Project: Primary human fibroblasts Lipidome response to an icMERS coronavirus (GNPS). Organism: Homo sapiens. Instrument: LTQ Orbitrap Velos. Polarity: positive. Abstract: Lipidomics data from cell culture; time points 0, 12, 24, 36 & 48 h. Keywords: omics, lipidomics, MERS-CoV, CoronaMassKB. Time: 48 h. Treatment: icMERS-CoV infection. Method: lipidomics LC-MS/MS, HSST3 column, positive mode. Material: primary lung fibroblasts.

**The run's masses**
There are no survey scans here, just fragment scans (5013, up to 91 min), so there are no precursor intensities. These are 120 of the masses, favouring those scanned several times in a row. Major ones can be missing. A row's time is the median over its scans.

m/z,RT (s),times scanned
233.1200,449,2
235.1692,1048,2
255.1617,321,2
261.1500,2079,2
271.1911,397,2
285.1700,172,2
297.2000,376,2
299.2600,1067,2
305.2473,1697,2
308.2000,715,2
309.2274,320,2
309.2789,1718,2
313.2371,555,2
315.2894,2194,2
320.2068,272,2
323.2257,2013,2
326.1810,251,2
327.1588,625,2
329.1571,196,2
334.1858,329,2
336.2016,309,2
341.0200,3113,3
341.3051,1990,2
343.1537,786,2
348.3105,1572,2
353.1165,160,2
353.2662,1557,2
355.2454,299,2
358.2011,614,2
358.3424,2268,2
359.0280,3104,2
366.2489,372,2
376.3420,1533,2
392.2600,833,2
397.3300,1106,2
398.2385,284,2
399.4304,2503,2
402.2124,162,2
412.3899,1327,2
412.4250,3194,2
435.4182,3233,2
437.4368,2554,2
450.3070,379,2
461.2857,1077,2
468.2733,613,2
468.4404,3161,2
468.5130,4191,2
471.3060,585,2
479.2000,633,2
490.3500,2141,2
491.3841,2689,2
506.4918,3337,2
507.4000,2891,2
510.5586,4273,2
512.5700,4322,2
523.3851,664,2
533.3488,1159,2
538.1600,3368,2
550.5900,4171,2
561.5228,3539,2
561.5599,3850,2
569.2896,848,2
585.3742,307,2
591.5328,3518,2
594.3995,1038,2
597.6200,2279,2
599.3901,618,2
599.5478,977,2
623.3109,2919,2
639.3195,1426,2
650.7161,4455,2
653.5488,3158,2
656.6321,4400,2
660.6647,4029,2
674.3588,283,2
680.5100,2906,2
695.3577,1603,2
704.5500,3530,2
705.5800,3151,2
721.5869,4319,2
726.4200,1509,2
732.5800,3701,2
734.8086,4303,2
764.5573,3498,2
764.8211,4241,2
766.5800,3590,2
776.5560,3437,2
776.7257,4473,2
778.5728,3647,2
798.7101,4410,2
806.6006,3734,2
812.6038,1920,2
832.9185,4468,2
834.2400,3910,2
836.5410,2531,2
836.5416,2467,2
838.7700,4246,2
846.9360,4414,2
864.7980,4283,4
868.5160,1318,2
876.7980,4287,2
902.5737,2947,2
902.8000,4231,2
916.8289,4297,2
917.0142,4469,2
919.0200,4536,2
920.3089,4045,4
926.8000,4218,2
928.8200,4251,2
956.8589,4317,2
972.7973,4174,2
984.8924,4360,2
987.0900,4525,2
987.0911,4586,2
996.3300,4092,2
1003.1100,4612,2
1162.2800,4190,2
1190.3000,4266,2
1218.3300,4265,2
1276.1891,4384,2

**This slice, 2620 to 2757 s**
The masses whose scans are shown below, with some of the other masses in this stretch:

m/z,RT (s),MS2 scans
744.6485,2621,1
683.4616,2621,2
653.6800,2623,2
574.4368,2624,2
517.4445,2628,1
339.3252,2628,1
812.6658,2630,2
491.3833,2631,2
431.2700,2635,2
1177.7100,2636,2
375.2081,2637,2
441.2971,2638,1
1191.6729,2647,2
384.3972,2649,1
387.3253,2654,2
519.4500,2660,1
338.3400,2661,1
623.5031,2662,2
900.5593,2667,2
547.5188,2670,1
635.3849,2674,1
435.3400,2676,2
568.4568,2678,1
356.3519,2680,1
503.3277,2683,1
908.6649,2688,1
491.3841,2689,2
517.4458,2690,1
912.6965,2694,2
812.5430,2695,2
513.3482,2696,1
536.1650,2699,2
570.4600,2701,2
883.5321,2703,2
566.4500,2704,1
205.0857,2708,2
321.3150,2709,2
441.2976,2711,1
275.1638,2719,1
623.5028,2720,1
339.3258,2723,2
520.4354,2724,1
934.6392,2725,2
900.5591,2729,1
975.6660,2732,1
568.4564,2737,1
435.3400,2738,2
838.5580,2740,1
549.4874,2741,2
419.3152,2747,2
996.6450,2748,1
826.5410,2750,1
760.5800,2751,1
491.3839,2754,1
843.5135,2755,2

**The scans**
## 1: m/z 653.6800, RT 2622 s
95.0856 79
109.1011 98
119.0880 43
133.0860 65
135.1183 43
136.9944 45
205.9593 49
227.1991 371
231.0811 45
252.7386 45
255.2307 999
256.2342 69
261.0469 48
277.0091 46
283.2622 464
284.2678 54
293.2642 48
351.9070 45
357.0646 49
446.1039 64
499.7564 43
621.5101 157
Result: Candidate ion formulas, none certain: C43H89O3+, score 0.75. The first would be C43H88O3 as [M+H]+. If C43H89O3+: assigned product ions: 283.2622 C18H35O2+, 255.2307 C16H31O2+, 227.1991 C14H27O2+, 109.1011 C8H13+, 95.0856 C7H11+. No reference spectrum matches.

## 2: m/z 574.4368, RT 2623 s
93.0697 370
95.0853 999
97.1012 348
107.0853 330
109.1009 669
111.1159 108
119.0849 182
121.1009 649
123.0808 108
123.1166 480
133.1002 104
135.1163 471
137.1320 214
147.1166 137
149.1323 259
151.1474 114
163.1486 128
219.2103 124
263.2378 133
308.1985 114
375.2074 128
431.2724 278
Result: By mass alone: 163.1486 C12H19+, 149.1323 C11H17+, 147.1166 C11H15+, 137.1320 C10H17+, 135.1163 C10H15+, 123.1166 C9H15+, 121.1009 C9H13+, 111.1159 C8H15+, 109.1009 C8H13+, 107.0853 C8H11+, 97.1012 C7H13+, 95.0853 C7H11+, 93.0697 C7H9+. Formula: undetermined. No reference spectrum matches.

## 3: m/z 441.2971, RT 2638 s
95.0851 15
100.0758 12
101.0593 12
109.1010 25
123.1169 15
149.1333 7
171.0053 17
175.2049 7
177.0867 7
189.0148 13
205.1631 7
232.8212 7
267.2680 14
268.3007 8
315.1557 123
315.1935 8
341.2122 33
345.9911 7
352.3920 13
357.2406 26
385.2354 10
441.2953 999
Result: Tentative composition C26H42NaO4+. Class: Benzene and substituted derivatives.
Chance of each structure for C26H42O4 [M+Na]+:
Diisononyl phthalate, CC(C)CCCCCCOC(=O)c1ccccc1C(=O)OCCCCCCC(C)C, p=0.26
Bis(3,5,5-trimethylhexyl) phthalate, CC(CCOC(=O)c1ccccc1C(=O)OCCC(C)CC(C)(C)C)CC(C)(C)C, p=0.08
Di(2,6-dimethyl-4-heptyl) phthalate, CC(C)CC(CC(C)C)OC(=O)c1ccccc1C(=O)OC(CC(C)C)CC(C)C, p=0.04
none of these, p=0.62
Peaks:
95.0851 C7H11+
101.0593 C5H9O2+
109.1010 C8H13+
123.1169 C9H15+
149.1333 C11H17+
177.0867 C9H14NaO2+
189.0148 C8H6NaO4+
267.2680 C18H35O+ loss of C8H7NaO3
315.1557 C17H24NaO4+ loss of C9H18
385.2354 C22H34NaO4+ loss of C4H8
441.2953 precursor

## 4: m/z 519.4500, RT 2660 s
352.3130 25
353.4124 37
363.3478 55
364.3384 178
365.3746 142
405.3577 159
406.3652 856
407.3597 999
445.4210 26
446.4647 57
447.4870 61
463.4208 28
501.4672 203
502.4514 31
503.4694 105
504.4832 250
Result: Candidate ion formulas, none certain: C32H59N2O3+, score 0.33. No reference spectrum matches.

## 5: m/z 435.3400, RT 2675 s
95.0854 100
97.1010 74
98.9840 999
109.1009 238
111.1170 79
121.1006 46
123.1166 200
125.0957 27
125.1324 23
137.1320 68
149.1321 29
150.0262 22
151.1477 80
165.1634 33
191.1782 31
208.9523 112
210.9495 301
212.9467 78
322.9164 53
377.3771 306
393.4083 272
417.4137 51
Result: By mass alone: 151.1477 C11H19+, 137.1320 C10H17+, 123.1166 C9H15+, 111.1170 C8H15+, 109.1009 C8H13+, 97.1010 C7H13+, 95.0854 C7H11+. Formula: undetermined. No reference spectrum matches.

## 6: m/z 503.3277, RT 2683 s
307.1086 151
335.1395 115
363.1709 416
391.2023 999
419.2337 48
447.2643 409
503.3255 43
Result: Tentatively bis(2,4-ditert-butylphenyl) ethyl phosphate, CCOP(=O)(Oc1ccc(C(C)(C)C)cc1C(C)(C)C)Oc1ccc(C(C)(C)C)cc1C(C)(C)C or a related isomer (C30H47O4P, [M+H]+). Class: Organic phosphoric acids and derivatives.
Chance of each structure for C30H47O4P [M+H]+:
bis(2,4-ditert-butylphenyl) ethyl phosphate, CCOP(=O)(Oc1ccc(C(C)(C)C)cc1C(C)(C)C)Oc1ccc(C(C)(C)C)cc1C(C)(C)C, p=0.38
none of these, p=0.62
Peaks:
307.1086 C16H20O4P+ loss of C14H28
335.1395 C18H24O4P+ loss of C12H24
363.1709 C20H28O4P+ loss of C10H20
391.2023 C22H32O4P+ loss of C8H16
419.2337 C24H36O4P+ loss of C6H12
447.2643 C26H40O4P+ loss of C4H8
503.3255 precursor

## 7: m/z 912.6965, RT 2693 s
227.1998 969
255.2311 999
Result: Ion C48H98NO14+, likely [M+NH4]+ of C48H94O14; structure open. A better scan would help confirm this.
Chance of each structure for C48H94O14 [M+NH4]+:
CCCCCCCCCCCCCC(=O)OCCOCCOCCOCCOCCOCCOCCOCCOCCOCCOCCOC(=O)CCCCCCCCCCC (in silico), p=0.17
none of these, p=0.83
Peaks:
227.1998 C14H27O2+
255.2311 C16H31O2+

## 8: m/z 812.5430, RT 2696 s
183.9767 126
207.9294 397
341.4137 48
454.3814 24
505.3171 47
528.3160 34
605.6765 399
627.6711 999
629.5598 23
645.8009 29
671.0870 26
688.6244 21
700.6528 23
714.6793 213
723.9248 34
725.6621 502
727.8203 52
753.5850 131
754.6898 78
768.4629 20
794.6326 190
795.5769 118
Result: Tentative composition C44H79NO10P+. Some main peaks are unassigned, so the spectrum may be mixed.

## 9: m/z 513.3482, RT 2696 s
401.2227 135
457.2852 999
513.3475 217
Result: Tentative composition C32H50O3P+.
Chance of each structure for C32H49O3P [M+H]+:
CC(C)COp1oc2c(C(C)(C)C)cc(C(C)(C)C)cc2c2cc(C(C)(C)C)cc(C(C)(C)C)c2o1, p=0.12
CCCCOp1oc2c(C(C)(C)C)cc(C(C)(C)C)cc2c2cc(C(C)(C)C)cc(C(C)(C)C)c2o1 (in silico), p=0.08
CC(C)COp1oc2c(CC(C)C)cc(CC(C)C)cc2c2cc(CC(C)C)cc(CC(C)C)c2o1, p=0.04
none of these, p=0.76
Peaks:
401.2227 C24H34O3P+ loss of C8H16
457.2852 C28H42O3P+ loss of C4H8
513.3475 precursor

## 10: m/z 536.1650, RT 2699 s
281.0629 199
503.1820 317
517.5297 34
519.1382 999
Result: Reads as siloxane background ion. A better scan would help confirm this.

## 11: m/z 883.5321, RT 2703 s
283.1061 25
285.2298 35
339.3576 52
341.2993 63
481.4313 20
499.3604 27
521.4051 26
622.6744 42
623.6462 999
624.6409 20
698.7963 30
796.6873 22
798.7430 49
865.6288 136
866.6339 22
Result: Tentative composition C47H80O13P+. A better scan would help confirm this. Some main peaks are unassigned, so the spectrum may be mixed.

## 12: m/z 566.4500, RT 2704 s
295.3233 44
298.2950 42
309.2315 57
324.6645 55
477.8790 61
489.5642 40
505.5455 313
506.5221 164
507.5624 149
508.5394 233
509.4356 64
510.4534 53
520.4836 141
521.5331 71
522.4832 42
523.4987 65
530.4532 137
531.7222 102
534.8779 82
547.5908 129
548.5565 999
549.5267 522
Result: Tentative composition C30H65NO6P+. A better scan would help confirm this.

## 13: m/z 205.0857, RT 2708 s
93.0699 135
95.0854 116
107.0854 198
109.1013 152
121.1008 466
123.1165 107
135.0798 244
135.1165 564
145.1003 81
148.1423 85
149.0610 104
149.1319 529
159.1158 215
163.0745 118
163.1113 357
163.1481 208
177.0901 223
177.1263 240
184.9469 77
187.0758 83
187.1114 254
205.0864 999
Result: Tentative composition C12H13O3+. A better scan would help confirm this.

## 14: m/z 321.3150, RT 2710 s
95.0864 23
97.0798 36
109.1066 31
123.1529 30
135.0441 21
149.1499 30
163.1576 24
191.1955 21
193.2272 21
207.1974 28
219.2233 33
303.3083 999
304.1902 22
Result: Composition C22H41O+; not identified further. A better scan would help confirm this.

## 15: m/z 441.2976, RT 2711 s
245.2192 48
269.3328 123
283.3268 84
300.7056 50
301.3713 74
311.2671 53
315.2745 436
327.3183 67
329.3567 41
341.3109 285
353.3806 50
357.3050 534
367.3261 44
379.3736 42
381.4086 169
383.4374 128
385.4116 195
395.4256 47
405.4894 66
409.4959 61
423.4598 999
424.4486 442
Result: Tentative composition C26H42NaO4+. This ion alone may not settle the call.

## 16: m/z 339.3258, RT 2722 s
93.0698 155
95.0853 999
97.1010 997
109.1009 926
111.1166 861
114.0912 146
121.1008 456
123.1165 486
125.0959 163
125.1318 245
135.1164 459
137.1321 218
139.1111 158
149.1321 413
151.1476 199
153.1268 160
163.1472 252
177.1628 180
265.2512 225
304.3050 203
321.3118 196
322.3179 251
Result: Ion C22H43O2+, likely [M+H]+ of C22H42O2; structure open.
Peaks:
93.0698 C7H9+
95.0853 C7H11+
97.1010 C7H13+
109.1009 C8H13+
111.1166 C8H15+
121.1008 C9H13+
123.1165 C9H15+
125.0959 C8H13O+
125.1318 C9H17+
135.1164 C10H15+
137.1321 C10H17+
139.1111 C9H15O+
149.1321 C11H17+
151.1476 C11H19+ loss of C11H24O2
153.1268 C10H17O+ loss of C12H26O
163.1472 C12H19+
177.1628 C13H21+
265.2512 C18H33O+ loss of C4H10O
321.3118 C22H41O+ loss of H2O

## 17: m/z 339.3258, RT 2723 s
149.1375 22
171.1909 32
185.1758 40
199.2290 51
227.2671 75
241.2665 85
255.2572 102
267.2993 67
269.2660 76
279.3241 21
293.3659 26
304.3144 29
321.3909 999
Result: Composition C22H43O2+; not identified further. A better scan would help confirm this. Some main peaks are unassigned, so the spectrum may be mixed.

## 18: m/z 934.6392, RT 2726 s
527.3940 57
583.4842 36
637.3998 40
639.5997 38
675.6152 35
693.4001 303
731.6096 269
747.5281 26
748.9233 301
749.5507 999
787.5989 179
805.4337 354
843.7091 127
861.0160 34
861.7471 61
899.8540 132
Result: [M+NH4]+ of C56H84O10; best candidate, uncertain: CC(C)(C)c1cc(CCC(=O)OCC(CO)(COC(=O)CCc2cc(C(C)(C)C)c(O)c(C(C)(C)C)c2)COC(=O)CCc2cc(C(C)(C)C)c(O)c(C(C)(C)C)c2)cc(C(C)(C)C)c1O. A better scan would help confirm this.
Chance of each structure for C56H84O10 [M+NH4]+:
CC(C)(C)c1cc(CCC(=O)OCC(CO)(COC(=O)CCc2cc(C(C)(C)C)c(O)c(C(C)(C)C)c2)COC(=O)CCc2cc(C(C)(C)C)c(O)c(C(C)(C)C)c2)cc(C(C)(C)C)c1O, p=0.64
none of these, p=0.36
Peaks:
527.3940 C30H55O7+
693.4001 C41H57O9+
731.6096 C53H79O+
749.5507 C44H77O9+ loss of C12H11NO
787.5989 C55H79O3+

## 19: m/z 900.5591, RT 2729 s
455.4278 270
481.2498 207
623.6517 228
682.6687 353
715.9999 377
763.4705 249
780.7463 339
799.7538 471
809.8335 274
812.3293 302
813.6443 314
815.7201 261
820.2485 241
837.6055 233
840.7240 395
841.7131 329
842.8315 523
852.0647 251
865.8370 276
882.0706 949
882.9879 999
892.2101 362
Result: Tentative composition C47H83NO13P+. This ion alone may not settle the call.

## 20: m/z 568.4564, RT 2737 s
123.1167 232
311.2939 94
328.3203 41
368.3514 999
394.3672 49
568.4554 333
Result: Ion C33H62NO6+, likely [M+H]+ of C33H61NO6; structure open.
Chance of each structure for C33H61NO6 [M+H]+:
CCCCCCCCCCCCCCCCCC(=O)OCCN1C(C)(C)CC(OC(=O)CCC(=O)O)CC1(C)C (in silico), p=0.21
none of these, p=0.79
Peaks:
123.1167 C9H15+
311.2939 C20H39O2+
328.3203 C20H42NO2+
368.3514 C23H46NO2+
394.3672 C25H48NO2+ loss of C8H14O4
568.4554 precursor

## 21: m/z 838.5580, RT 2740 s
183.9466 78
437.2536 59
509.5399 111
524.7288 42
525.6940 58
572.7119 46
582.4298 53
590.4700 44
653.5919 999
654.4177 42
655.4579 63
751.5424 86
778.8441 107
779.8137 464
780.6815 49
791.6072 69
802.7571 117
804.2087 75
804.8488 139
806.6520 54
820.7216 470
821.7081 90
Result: Tentative composition C46H81NO10P+.

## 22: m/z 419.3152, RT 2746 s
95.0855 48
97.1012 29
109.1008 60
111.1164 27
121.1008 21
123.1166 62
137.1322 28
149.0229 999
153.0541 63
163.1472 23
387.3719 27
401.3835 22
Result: Ion C26H43O4+, likely [M+H]+ of C26H42O4; structure open. Class: Benzene and substituted derivatives.
Peaks:
95.0855 C7H11+
109.1008 C8H13+
123.1166 C9H15+
149.0229 C8H5O3+
153.0541 C8H9O3+

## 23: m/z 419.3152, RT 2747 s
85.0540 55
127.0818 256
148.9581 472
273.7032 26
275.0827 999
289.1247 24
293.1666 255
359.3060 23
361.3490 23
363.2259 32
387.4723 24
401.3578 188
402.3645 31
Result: Composition C26H43O4+; not identified further. A better scan would help confirm this. Some main peaks are unassigned, so the spectrum may be mixed.

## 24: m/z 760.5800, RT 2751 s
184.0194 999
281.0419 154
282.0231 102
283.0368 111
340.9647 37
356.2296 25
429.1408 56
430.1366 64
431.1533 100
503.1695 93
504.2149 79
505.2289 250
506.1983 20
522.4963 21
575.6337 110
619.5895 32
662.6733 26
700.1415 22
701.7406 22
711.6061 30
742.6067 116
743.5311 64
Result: Tentative composition C42H83NO8P+. Some main peaks are unassigned, so the spectrum may be mixed.

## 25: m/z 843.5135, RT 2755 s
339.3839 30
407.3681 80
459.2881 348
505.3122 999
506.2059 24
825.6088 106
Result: Tentative composition C46H77NaO10P+.
Peaks:
407.3681 C30H47+

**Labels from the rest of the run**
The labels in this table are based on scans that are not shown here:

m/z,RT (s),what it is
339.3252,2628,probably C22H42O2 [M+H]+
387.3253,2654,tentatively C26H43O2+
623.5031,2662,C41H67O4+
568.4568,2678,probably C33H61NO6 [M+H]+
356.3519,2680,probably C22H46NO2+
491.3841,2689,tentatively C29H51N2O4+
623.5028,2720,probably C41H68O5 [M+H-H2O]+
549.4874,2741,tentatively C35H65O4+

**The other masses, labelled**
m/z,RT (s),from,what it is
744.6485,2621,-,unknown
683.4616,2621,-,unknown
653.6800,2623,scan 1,unknown
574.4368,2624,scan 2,unknown
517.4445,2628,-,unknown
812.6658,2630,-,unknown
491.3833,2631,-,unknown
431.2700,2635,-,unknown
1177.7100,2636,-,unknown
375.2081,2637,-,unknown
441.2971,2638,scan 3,tentatively C26H42NaO4+
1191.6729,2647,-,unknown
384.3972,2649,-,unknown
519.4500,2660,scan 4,unknown
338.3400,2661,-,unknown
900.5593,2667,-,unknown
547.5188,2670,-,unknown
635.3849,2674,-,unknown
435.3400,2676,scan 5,unknown
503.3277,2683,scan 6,"tentatively bis(2,4-ditert-butylphenyl) ethyl phosphate or an isomer, C30H47O4P [M+H]+, usually a lab contaminant"
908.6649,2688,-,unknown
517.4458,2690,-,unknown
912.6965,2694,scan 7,probably C48H94O14 [M+NH4]+
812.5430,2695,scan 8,tentatively C44H79NO10P+ (the spectrum may be mixed)
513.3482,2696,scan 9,tentatively C32H50O3P+
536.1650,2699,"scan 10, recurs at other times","probably a siloxane background ion (perhaps background, or a peak's tail)"
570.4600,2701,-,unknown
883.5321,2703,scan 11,tentatively C47H80O13P+ (the spectrum may be mixed)
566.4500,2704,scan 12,tentatively C30H65NO6P+
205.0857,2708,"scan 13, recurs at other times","tentatively C12H13O3+ (perhaps background, or a peak's tail)"
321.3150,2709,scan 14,probably C22H41O+
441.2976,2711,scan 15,tentatively C26H42NaO4+
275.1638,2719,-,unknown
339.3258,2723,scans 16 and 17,probably C22H42O2 [M+H]+
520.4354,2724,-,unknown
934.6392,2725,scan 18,"tentatively CC(C)(C)c1cc(CCC(=O)OCC(CO)(COC(=O)CCc2cc(C(C)(C)C)c(O)c(C(C)(C)C)c2)COC(=O)CCc2cc(C(C)(C)C)c(O)c(C(C)(C)C)c2)cc(C(C)(C)C)c1O, C56H84O10 [M+NH4]+, usually a lab contaminant"
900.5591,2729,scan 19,tentatively C47H83NO13P+
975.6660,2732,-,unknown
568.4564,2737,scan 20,probably C33H61NO6 [M+H]+
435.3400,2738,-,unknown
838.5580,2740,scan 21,tentatively C46H81NO10P+
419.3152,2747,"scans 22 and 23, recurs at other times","probably C26H42O4 [M+H]+ (perhaps background, or a peak's tail)"
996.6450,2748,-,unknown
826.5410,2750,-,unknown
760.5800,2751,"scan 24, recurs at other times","tentatively C42H83NO8P+ (the spectrum may be mixed) (perhaps background, or a peak's tail)"
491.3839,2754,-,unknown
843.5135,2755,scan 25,tentatively C46H77NaO10P+